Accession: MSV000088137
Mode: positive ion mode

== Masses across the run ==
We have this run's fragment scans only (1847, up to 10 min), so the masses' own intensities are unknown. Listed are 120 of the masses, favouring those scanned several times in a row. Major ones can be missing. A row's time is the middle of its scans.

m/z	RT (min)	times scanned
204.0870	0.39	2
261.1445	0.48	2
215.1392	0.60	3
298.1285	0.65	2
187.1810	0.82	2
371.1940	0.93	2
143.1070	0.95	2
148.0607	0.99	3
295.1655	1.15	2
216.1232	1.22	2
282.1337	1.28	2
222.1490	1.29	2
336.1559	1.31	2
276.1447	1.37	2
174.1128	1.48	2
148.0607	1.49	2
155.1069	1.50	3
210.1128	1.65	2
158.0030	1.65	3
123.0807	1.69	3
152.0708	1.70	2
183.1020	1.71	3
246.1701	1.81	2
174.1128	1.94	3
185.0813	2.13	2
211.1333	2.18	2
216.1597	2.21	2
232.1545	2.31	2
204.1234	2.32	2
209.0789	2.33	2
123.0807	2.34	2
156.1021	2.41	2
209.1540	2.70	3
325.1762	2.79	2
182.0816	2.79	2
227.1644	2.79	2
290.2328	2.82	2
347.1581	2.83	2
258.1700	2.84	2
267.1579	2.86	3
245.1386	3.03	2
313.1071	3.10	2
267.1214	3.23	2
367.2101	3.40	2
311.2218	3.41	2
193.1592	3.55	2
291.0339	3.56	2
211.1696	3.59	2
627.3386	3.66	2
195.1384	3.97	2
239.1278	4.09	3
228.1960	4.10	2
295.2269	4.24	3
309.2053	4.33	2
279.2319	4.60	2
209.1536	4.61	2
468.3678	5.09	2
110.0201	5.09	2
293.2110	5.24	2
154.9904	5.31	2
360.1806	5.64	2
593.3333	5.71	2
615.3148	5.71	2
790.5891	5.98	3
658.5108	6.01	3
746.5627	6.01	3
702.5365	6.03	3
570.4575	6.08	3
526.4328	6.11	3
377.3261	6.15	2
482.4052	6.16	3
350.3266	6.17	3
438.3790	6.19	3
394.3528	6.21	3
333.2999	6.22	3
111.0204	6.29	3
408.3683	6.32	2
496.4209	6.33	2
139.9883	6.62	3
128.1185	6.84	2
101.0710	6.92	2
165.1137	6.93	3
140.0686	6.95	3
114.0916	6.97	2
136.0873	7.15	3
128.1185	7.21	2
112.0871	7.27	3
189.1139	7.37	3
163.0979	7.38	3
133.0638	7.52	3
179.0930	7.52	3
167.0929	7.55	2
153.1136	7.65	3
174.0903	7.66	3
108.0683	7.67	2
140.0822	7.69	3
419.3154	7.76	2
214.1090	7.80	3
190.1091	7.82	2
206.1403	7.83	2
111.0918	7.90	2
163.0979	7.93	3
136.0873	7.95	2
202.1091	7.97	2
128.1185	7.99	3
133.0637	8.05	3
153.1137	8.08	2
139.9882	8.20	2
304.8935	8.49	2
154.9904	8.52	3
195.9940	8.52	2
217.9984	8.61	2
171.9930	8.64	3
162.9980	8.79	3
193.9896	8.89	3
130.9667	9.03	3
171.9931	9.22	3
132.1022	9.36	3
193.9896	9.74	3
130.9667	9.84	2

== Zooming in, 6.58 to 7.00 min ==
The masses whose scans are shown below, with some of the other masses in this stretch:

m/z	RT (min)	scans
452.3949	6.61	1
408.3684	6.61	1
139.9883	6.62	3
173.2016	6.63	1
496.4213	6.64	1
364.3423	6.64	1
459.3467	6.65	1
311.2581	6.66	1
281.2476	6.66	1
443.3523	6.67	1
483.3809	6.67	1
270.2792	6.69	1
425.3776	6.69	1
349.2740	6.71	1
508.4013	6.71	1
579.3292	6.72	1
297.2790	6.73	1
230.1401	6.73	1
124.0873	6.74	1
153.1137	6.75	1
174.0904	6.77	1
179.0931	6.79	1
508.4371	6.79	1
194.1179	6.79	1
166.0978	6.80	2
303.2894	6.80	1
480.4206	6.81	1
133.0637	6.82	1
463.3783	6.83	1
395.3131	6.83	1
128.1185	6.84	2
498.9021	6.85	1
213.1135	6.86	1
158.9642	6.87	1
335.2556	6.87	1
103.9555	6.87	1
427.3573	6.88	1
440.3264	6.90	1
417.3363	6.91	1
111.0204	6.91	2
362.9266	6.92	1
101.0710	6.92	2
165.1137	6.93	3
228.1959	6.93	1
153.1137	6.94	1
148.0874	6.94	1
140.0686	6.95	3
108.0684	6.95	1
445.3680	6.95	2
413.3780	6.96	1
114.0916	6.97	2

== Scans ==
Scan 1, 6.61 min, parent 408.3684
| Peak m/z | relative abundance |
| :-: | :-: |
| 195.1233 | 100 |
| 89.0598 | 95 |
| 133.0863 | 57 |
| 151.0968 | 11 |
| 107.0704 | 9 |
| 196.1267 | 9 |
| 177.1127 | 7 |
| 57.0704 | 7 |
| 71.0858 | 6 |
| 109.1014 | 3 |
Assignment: Tentatively 2-[2-[2-(2-tetradecoxyethoxy)ethoxy]ethoxy]ethanol, CCCCCCCCCCCCCCOCCOCCOCCOCCO or a related isomer (C22H46O5, [M+NH4]+). Estimated probability 0.62.
Assigned peaks: 195.1233 = C8H19O5+; 151.0968 = C6H15O4+; 107.0704 = C4H11O3+; 71.0858 = C5H11+; 57.0704 = C4H9+

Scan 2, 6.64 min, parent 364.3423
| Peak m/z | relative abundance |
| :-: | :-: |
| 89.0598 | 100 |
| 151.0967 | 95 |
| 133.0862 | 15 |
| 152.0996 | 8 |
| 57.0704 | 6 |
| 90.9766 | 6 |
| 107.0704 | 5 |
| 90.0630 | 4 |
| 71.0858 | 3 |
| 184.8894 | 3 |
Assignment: Tentatively 2-[2-(2-tetradecoxyethoxy)ethoxy]ethanol, CCCCCCCCCCCCCCOCCOCCOCCO or a related isomer (C20H42O4, [M+NH4]+). Estimated probability 0.59. Likely class: Organooxygen compounds.
Assigned peaks: 151.0967 = C6H15O4+; 107.0704 = C4H11O3+; 57.0704 = C4H9+

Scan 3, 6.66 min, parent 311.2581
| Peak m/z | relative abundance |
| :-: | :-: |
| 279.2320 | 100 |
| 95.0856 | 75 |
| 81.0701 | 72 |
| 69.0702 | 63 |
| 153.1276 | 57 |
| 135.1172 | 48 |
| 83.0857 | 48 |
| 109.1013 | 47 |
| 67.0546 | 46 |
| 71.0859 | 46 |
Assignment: Ion formula C19H35O3+; adduct and structure open. Estimated probability 1.00.
Assigned peaks: 279.2320 = C18H31O2+ (CH4O lost); 153.1276 = C10H17O+; 135.1172 = C10H15+; 109.1013 = C8H13+; 95.0856 = C7H11+; 83.0857 = C6H11+; 81.0701 = C6H9+; 71.0859 = C5H11+; 69.0702 = C5H9+; 67.0546 = C5H7+

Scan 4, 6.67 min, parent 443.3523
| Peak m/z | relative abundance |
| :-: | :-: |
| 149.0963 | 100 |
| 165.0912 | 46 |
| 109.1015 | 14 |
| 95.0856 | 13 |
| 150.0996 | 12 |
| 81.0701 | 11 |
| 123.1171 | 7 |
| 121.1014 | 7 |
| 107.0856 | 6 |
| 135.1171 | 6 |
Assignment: Ion formula C29H47O3+; adduct and structure open. Estimated probability 0.99. Likely class: Prenol lipids.
Assigned peaks: 165.0912 = C10H13O2+; 149.0963 = C10H13O+; 135.1171 = C10H15+; 123.1171 = C9H15+; 121.1014 = C9H13+; 109.1015 = C8H13+; 107.0856 = C8H11+; 95.0856 = C7H11+; 81.0701 = C6H9+

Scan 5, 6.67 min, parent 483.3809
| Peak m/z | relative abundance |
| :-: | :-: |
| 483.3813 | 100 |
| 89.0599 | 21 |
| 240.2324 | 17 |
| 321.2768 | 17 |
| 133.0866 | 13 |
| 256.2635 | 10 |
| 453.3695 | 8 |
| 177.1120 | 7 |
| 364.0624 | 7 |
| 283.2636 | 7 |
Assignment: Mass differences fit CH2O to 453.3695. Low-mass fragments fit 133.0866 C6H13O3+, 89.0599 C4H9O2+. Commonly read as 133.0866 (polyethylene glycol unit), 89.0599 (polyethylene glycol unit), though other structures fit.

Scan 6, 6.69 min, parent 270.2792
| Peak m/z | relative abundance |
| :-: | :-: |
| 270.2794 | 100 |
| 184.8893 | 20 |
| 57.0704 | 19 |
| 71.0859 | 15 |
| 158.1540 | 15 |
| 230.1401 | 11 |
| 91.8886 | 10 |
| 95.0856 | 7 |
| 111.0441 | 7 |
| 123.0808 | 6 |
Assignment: C17H36NO+; most likely C17H35NO as [M+H]+. No structure assigned.

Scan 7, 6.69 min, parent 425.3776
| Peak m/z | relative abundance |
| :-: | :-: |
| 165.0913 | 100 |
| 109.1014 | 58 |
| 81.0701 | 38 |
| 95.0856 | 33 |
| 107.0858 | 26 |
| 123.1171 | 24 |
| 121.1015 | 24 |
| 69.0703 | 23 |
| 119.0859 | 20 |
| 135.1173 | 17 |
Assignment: Ion formula C30H49O+; adduct and structure open. Estimated probability 1.00.
Assigned peaks: 135.1173 = C10H15+; 123.1171 = C9H15+; 121.1015 = C9H13+; 119.0859 = C9H11+; 109.1014 = C8H13+; 107.0858 = C8H11+; 95.0856 = C7H11+; 81.0701 = C6H9+; 69.0703 = C5H9+

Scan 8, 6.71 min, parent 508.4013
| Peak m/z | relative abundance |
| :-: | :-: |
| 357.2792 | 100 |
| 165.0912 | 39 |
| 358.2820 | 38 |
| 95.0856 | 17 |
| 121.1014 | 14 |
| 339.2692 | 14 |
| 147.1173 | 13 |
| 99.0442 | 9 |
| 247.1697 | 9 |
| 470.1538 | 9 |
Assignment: Best ion formula, uncertain: C30H54NO5+. This scan alone may not settle the call. Much of the strong signal is not assigned to this ion.

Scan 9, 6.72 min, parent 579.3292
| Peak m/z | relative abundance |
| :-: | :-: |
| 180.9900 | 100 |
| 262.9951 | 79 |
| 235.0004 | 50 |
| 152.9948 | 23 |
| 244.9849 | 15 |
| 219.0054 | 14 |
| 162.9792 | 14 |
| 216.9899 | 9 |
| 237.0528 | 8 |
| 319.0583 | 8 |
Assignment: C28H52O10P+; most likely C28H51O10P as [M+H]+. No structure assigned. Estimated probability 0.86.
Assigned peaks: 262.9951 = C8H8O8P+; 244.9849 = C8H6O7P+; 237.0528 = C8H14O6P+; 235.0004 = C7H8O7P+; 219.0054 = C7H8O6P+; 216.9899 = C7H6O6P+; 180.9900 = C4H6O6P+; 162.9792 = C4H4O5P+; 152.9948 = C3H6O5P+
Structure candidates for C28H51O10P [M+H]+, most likely first: CCCCOC(=O)CC(C(=O)OCCCC)P(=O)(OCCCC)C(CC(=O)OCCCC)C(=O)OCCCC (in silico) 0.18; not listed 0.82

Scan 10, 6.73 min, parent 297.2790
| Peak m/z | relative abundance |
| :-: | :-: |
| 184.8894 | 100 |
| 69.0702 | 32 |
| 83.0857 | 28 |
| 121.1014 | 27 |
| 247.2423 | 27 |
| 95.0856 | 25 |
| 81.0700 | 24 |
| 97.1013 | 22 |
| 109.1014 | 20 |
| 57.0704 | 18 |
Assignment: Ion formula C19H37O2+; adduct and structure open. Estimated probability 0.99. Likely class: Fatty Acyls.
Assigned peaks: 247.2423 = C18H31+; 121.1014 = C9H13+; 109.1014 = C8H13+; 97.1013 = C7H13+; 95.0856 = C7H11+; 83.0857 = C6H11+; 81.0700 = C6H9+; 69.0702 = C5H9+; 57.0704 = C4H9+

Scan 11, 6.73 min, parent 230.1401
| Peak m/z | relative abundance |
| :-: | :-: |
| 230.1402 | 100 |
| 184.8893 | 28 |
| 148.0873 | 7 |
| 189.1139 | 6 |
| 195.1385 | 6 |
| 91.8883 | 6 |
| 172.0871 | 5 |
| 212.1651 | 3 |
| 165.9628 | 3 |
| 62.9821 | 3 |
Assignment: Best ion formula, uncertain: C12H16N5+. The call may need more than this one scan.

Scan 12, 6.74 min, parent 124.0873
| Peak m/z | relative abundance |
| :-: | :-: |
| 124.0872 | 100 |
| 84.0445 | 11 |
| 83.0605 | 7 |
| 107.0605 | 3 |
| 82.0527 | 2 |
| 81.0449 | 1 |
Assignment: Best ion formula, uncertain: C6H10N3+. Estimated probability 0.71.
Assigned peaks: 124.0872 = precursor; 107.0605 = C6H7N2+ (NH3 lost); 83.0605 = C4H7N2+ (C2H3N lost); 81.0449 = C4H5N2+ (C2H5N lost)

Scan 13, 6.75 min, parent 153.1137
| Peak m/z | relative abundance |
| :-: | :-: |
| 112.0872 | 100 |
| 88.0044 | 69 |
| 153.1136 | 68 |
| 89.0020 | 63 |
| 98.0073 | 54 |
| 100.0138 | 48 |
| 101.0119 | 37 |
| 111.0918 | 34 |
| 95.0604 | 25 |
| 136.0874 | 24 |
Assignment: Ion formula C7H13N4+; adduct and structure open. This scan alone may not settle the call.

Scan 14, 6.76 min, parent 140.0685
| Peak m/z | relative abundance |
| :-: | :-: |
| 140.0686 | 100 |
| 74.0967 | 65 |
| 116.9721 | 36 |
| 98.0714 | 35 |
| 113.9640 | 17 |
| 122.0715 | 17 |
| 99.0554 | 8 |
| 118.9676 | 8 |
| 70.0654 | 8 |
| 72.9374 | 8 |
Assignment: Low-mass fragments fit 99.0554 C4H7N2O+, 98.0714 C4H8N3+, 70.0654 C4H8N+.

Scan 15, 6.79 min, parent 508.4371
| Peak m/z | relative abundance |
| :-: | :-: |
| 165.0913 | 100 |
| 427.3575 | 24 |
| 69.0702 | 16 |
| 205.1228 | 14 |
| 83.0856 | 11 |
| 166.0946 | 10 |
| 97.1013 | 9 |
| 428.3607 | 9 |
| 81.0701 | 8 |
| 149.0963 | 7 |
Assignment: C31H58NO4+; most likely C31H54O4 as [M+NH4]+. No structure assigned. Estimated probability 0.84. Likely class: Prenol lipids.
Assigned peaks: 427.3575 = C29H47O2+; 205.1228 = C13H17O2+; 165.0913 = C10H13O2+; 149.0963 = C10H13O+; 97.1013 = C7H13+; 83.0856 = C6H11+; 81.0701 = C6H9+; 69.0702 = C5H9+

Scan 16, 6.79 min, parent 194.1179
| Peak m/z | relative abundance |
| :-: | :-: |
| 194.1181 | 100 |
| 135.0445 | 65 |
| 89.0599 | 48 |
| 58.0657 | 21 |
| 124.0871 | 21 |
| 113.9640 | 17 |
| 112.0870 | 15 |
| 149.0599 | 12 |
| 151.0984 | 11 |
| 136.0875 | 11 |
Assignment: Best ion formula, uncertain: C11H16NO2+. Estimated probability 0.85.
Assigned peaks: 194.1181 = precursor; 151.0984 = C9H13NO+•; 149.0599 = C9H9O2+ (C2H7N lost); 135.0445 = C8H7O2+ (C3H9N lost); 58.0657 = C3H8N+
Structure candidates for C11H16NO2 [M]+, most likely first: (4-carboxyphenyl)methyl-trimethylazanium, C[N+](C)(C)Cc1ccc(C(=O)O)cc1 0.26; (3-carboxyphenyl)methyl-trimethylazanium, C[N+](C)(C)Cc1cccc(C(=O)O)c1 0.09; not listed 0.65

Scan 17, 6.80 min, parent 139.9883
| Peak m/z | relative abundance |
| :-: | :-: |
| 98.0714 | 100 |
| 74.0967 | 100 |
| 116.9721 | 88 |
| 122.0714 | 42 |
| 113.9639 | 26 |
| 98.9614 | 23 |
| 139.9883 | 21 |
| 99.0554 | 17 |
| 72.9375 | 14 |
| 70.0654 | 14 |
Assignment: Unassigned.

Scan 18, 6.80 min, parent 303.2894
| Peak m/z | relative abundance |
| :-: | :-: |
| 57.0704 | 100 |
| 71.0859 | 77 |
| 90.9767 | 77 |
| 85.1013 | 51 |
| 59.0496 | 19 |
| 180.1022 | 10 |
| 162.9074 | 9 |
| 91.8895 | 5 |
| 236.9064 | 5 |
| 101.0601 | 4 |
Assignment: Tentatively 1-(1-dodecoxypropan-2-yloxy)propan-2-ol, CCCCCCCCCCCCOCC(C)OCC(C)O or a related isomer (C18H38O3, [M+H]+). Estimated probability 0.53. Likely class: Organooxygen compounds.
Assigned peaks: 101.0601 = C5H9O2+; 85.1013 = C6H13+; 71.0859 = C5H11+; 59.0496 = C3H7O+; 57.0704 = C4H9+

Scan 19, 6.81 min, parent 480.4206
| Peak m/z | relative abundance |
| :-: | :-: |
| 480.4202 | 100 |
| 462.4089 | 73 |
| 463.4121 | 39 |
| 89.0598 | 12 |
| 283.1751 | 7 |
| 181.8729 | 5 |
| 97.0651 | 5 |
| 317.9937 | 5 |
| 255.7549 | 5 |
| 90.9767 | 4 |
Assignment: Low-mass fragments fit 97.0651 C6H9O+, 89.0598 C4H9O2+. Commonly read as 89.0598 (polyethylene glycol unit), though other structures fit.

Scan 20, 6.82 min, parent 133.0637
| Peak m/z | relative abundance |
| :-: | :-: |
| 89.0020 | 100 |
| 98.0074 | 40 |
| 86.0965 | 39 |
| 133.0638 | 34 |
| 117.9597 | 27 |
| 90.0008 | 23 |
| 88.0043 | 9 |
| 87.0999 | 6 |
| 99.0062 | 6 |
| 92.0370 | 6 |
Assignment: Low-mass fragments fit 86.0965 C5H12N+. Commonly read as 86.0965 (leucine or isoleucine immonium), though other structures fit.

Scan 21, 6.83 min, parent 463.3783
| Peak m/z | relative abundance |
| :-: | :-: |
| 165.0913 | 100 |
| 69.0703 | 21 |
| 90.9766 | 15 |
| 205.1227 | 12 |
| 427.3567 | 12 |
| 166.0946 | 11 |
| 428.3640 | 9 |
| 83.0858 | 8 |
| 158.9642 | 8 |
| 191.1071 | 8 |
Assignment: Tentatively Cc1c(C)c2c(c(C)c1O)CCC(C)(CCCC(C)CCCC(C)(O)CCCC(C)(C)O)O2 or a related isomer (C29H50O4, [M+H]+). Estimated probability 0.53. Likely class: Prenol lipids.
Assigned peaks: 427.3567 = C29H47O2+ (2 H2O lost); 205.1227 = C13H17O2+; 191.1071 = C12H15O2+; 165.0913 = C10H13O2+; 83.0858 = C6H11+; 69.0703 = C5H9+
Structure candidates for C29H50O4 [M+H]+, most likely first: Cc1c(C)c2c(c(C)c1O)CCC(C)(CCCC(C)CCCC(C)(O)CCCC(C)(C)O)O2 0.39; Cc1c(C)c2c(c(C)c1O)CCC(C)(CCCC(C)CC(O)CC(C)CCCC(C)(C)O)O2 0.06; not listed 0.55

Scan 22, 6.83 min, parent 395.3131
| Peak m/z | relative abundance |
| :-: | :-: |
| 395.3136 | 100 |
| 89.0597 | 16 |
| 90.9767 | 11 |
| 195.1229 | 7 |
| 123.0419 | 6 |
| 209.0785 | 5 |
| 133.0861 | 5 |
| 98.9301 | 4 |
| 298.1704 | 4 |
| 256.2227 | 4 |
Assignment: Best ion formula, uncertain: C22H44NaO4+.

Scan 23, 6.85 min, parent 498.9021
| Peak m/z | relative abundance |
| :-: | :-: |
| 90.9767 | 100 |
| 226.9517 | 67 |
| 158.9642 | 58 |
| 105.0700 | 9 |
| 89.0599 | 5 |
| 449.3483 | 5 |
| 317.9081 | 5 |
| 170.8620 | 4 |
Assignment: Likely salt cluster ion. Estimated probability 0.96.

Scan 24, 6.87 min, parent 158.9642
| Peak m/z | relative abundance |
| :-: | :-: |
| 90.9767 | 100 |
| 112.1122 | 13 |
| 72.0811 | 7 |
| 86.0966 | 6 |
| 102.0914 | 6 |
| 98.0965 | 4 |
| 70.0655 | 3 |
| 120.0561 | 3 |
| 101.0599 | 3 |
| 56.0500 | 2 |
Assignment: Not annotated.

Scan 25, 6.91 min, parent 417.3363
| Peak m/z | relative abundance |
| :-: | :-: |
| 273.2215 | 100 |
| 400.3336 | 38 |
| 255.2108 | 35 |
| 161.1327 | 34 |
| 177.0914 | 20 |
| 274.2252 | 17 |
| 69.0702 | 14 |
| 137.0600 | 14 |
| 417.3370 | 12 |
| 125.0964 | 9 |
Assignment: Formula C27H44O3, ion [M+H]+. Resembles Tigogenin (CC1CCC2(OC1)OC1CC3C4CCC5CC(O)CCC5(C)C4CCC3(C)C1C2C) but not peak for peak; possibly an isomer. (Lipids and lipid-like molecules / Prenol lipids).
Assigned peaks: 417.3370 = precursor; 273.2215 = C19H29O+; 255.2108 = C19H27+; 161.1327 = C12H17+; 125.0964 = C8H13O+; 69.0702 = C5H9+

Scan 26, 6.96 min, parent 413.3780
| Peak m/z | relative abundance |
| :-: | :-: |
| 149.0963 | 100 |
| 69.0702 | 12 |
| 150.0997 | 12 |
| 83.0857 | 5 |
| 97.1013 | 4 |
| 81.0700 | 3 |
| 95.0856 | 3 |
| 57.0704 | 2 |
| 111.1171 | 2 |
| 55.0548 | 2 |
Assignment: Ion formula C29H49O+; adduct and structure open. Estimated probability 0.99. Likely class: Prenol lipids.
Assigned peaks: 149.0963 = C10H13O+; 83.0857 = C6H11+; 69.0702 = C5H9+

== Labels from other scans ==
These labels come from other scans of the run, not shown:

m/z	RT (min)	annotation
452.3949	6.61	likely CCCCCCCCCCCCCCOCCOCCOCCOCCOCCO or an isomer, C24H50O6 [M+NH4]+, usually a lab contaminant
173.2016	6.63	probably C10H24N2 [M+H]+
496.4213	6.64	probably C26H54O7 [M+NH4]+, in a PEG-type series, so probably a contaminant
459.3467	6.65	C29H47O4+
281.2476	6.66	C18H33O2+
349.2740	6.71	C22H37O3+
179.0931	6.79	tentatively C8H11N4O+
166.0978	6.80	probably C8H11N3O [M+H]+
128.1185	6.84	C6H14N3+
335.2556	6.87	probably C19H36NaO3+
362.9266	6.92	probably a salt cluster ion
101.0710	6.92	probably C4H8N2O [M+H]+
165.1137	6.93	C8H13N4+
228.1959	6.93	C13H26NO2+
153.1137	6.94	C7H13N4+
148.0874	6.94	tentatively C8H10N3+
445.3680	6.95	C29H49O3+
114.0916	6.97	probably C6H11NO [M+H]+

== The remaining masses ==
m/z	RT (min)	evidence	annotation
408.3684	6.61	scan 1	tentatively 2-[2-[2-(2-tetradecoxyethoxy)ethoxy]ethoxy]ethanol or an isomer, C22H46O5 [M+NH4]+, usually a lab contaminant
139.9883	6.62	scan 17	not assigned
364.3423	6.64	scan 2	tentatively 2-[2-(2-tetradecoxyethoxy)ethoxy]ethanol or an isomer, C20H42O4 [M+NH4]+, usually a lab contaminant
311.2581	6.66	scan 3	C19H35O3+
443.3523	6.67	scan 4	C29H47O3+
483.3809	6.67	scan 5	not assigned
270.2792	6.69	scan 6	probably C17H35NO [M+H]+
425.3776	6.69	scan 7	C30H49O+
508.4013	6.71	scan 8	tentatively C30H54NO5+ (the spectrum may be mixed)
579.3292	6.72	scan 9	probably C28H51O10P [M+H]+
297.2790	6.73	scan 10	C19H37O2+
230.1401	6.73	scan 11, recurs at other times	tentatively C12H16N5+ (perhaps background, or a peak's tail)
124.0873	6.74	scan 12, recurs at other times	tentatively C6H10N3+ (perhaps background, or a peak's tail)
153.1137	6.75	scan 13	probably C7H13N4+
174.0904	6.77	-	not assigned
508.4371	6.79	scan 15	probably C31H54O4 [M+NH4]+
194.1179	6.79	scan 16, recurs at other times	tentatively C11H16NO2+ (perhaps background, or a peak's tail)
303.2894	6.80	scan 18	tentatively 1-(1-dodecoxypropan-2-yloxy)propan-2-ol or an isomer, C18H38O3 [M+H]+, usually a lab contaminant
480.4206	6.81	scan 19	not assigned
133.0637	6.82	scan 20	not assigned
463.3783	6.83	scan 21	tentatively Cc1c(C)c2c(c(C)c1O)CCC(C)(CCCC(C)CCCC(C)(O)CCCC(C)(C)O)O2 or an isomer, C29H50O4 [M+H]+
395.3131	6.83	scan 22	tentatively C22H44NaO4+
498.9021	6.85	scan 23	probably a salt cluster ion
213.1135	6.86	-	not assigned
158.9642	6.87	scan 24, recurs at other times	not assigned (perhaps background, or a peak's tail)
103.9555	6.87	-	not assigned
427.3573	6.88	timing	probably [M+H-2H2O]+ of the molecule that gives 463.3783 (C29H50O4)
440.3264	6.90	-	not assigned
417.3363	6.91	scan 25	tentatively Tigogenin or an isomer, C27H44O3 [M+H]+
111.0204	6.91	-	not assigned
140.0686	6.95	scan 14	not assigned
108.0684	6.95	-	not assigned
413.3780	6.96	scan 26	C29H49O+

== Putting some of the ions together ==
- At 6.83 min, 2 masses probably come from one molecule, tentatively Cc1c(C)c2c(c(C)c1O)CCC(C)(CCCC(C)CCCC(C)(O)CCCC(C)(C)O)O2 or an isomer (C29H50O4): 463.3783 [M+H]+ and 427.3573 [M+H-2H2O]+.